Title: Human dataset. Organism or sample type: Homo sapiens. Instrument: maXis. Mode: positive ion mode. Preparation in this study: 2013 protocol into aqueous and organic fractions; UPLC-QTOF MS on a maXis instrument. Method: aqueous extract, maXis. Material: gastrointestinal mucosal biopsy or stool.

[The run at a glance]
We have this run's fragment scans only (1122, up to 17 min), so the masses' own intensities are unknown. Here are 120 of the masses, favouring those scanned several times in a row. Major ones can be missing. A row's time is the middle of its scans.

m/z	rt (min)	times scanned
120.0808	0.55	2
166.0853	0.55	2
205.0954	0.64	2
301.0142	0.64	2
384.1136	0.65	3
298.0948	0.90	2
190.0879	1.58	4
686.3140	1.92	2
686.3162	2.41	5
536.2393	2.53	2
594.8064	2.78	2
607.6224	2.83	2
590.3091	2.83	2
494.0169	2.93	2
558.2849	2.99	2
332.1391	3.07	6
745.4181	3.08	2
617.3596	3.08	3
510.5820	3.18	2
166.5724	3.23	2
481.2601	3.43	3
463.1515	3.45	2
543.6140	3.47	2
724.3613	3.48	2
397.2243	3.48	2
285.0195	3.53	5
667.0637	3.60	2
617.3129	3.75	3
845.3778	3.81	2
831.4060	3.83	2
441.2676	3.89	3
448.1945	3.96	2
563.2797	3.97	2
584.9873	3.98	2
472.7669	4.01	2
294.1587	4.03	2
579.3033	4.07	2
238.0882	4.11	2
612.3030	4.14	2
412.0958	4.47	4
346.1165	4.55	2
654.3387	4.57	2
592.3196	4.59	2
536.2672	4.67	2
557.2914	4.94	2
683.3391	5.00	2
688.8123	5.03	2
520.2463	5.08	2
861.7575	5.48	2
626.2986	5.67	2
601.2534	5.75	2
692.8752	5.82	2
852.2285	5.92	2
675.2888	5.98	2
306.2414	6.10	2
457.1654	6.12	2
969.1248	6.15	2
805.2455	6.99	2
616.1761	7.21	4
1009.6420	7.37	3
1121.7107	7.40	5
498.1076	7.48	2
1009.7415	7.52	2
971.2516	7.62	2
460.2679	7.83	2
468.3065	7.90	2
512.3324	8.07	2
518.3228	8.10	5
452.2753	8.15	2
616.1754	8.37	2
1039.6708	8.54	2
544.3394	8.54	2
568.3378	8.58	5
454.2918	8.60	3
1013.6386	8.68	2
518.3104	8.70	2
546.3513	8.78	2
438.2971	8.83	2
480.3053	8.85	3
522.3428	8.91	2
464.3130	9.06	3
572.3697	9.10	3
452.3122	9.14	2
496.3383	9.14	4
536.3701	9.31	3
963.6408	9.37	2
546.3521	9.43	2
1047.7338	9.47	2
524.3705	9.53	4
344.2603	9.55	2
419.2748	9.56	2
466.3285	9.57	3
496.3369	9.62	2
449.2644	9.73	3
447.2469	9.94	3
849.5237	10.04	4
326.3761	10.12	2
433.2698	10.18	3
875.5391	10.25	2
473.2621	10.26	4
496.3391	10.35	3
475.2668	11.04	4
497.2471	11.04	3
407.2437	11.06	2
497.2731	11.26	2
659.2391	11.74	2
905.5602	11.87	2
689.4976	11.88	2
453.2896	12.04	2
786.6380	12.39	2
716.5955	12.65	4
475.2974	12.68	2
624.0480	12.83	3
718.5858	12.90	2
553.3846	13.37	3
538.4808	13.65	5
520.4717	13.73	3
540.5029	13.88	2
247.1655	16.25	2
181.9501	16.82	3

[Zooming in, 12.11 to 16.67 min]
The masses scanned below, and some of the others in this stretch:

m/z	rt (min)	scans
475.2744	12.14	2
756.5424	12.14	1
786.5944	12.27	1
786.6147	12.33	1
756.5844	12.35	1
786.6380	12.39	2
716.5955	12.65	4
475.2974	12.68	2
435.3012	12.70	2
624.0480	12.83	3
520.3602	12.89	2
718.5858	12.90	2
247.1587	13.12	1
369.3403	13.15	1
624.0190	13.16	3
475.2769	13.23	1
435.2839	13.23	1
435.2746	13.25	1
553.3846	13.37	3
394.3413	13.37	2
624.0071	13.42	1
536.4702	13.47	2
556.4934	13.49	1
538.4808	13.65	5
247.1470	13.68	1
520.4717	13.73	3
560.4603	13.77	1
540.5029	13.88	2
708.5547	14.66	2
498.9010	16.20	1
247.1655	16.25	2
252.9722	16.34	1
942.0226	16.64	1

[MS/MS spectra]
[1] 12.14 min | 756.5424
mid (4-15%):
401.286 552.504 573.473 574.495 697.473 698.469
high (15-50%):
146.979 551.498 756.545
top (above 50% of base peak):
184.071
A weak lead: PC 34:3, C42H78NO8P, [M+H]+. A better scan would help confirm this.
Annotated peaks:
- 184.071 = C5H15NO4P+
- 551.498 = C35H67O4+
- 697.473 = C39H70O8P+
- 698.469 = C38H69NO8P+
- 756.545 = C42H79NO8P+ (precursor)

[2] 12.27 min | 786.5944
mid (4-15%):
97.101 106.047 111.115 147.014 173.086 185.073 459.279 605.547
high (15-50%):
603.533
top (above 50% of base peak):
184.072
PC 36:2, C44H84NO8P, [M+H]+; phosphatidylcholine by its class-specific fragments.
Annotated peaks:
- 97.101 = C7H13+
- 111.115 = C8H15+
- 184.072 = C5H15NO4P+
- 603.533 = C39H71O4+
- 605.547 = C39H73O4+

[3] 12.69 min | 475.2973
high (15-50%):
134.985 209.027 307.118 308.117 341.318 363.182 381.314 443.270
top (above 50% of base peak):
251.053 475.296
Mass differences fit CH4O to 443.270.

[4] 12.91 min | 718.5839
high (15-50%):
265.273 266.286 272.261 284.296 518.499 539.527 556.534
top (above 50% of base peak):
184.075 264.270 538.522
Mass differences fit C6H10O5 to 556.534, C6H12O6 to 538.522.

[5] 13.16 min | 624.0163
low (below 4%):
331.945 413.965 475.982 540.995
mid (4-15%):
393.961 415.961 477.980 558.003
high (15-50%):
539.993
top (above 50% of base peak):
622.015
Likely inorganic or metal-containing ion.

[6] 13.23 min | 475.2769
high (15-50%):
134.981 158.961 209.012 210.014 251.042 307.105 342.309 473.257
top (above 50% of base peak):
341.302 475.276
No annotation.

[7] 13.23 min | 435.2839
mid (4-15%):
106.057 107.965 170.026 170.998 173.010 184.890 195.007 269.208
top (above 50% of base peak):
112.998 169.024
Unassigned.

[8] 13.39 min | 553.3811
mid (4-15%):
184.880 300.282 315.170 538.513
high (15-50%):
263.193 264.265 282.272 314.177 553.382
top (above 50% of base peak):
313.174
Tentative composition C30H58NaO5S+. A better scan would help confirm this. Much of the strong signal is not assigned to this ion.

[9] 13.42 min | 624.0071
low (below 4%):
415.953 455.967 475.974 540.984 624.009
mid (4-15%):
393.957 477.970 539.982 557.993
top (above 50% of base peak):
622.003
Likely inorganic or metal-containing ion.

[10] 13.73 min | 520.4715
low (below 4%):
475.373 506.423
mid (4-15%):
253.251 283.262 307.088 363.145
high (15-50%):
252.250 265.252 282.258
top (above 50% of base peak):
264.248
Tentative composition C33H62NO3+. This ion alone may not settle the call. Much of the strong signal is not assigned to this ion.

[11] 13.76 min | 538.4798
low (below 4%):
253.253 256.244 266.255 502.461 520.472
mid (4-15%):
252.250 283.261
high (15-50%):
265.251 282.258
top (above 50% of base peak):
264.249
Tentative composition C33H64NO4+. Much of the strong signal is not assigned to this ion.

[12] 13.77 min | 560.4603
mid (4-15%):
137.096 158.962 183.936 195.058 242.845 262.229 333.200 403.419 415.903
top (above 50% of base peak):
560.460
Tentative composition C33H63NNaO4+. This ion alone may not settle the call.

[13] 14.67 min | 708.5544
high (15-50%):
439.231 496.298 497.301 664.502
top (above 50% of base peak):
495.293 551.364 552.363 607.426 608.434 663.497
Tentative formulas, best first: C45H74NO5+ 0.43. Mass differences fit C2H7N to 663.497.

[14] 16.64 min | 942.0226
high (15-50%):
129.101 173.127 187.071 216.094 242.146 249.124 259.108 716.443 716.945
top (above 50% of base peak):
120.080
No annotation.

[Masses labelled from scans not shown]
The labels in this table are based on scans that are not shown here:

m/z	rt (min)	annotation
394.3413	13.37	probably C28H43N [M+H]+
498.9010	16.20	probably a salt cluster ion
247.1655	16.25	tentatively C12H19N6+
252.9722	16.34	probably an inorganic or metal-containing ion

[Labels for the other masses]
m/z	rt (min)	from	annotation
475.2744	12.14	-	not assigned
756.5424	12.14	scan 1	tentatively PC 34:3, C42H78NO8P [M+H]+
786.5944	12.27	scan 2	PC 36:2, C44H84NO8P [M+H]+
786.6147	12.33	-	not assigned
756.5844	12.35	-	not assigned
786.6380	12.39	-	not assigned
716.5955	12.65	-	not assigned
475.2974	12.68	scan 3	not assigned
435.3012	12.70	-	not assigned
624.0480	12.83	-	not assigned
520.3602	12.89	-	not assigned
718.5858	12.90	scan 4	not assigned
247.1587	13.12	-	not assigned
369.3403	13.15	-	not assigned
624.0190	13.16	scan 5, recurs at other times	probably an inorganic or metal-containing ion (perhaps background, or a peak's tail)
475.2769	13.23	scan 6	not assigned
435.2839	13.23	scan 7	not assigned
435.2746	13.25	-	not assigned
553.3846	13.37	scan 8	tentatively C30H58NaO5S+ (the spectrum may be mixed)
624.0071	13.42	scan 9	probably an inorganic or metal-containing ion
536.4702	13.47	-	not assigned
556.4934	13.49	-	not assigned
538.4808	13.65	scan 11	tentatively C33H64NO4+ (the spectrum may be mixed)
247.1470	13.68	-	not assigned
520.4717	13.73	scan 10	tentatively C33H62NO3+ (the spectrum may be mixed)
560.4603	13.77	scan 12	tentatively C33H63NNaO4+
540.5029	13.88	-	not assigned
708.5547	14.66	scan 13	not assigned
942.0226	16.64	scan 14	not assigned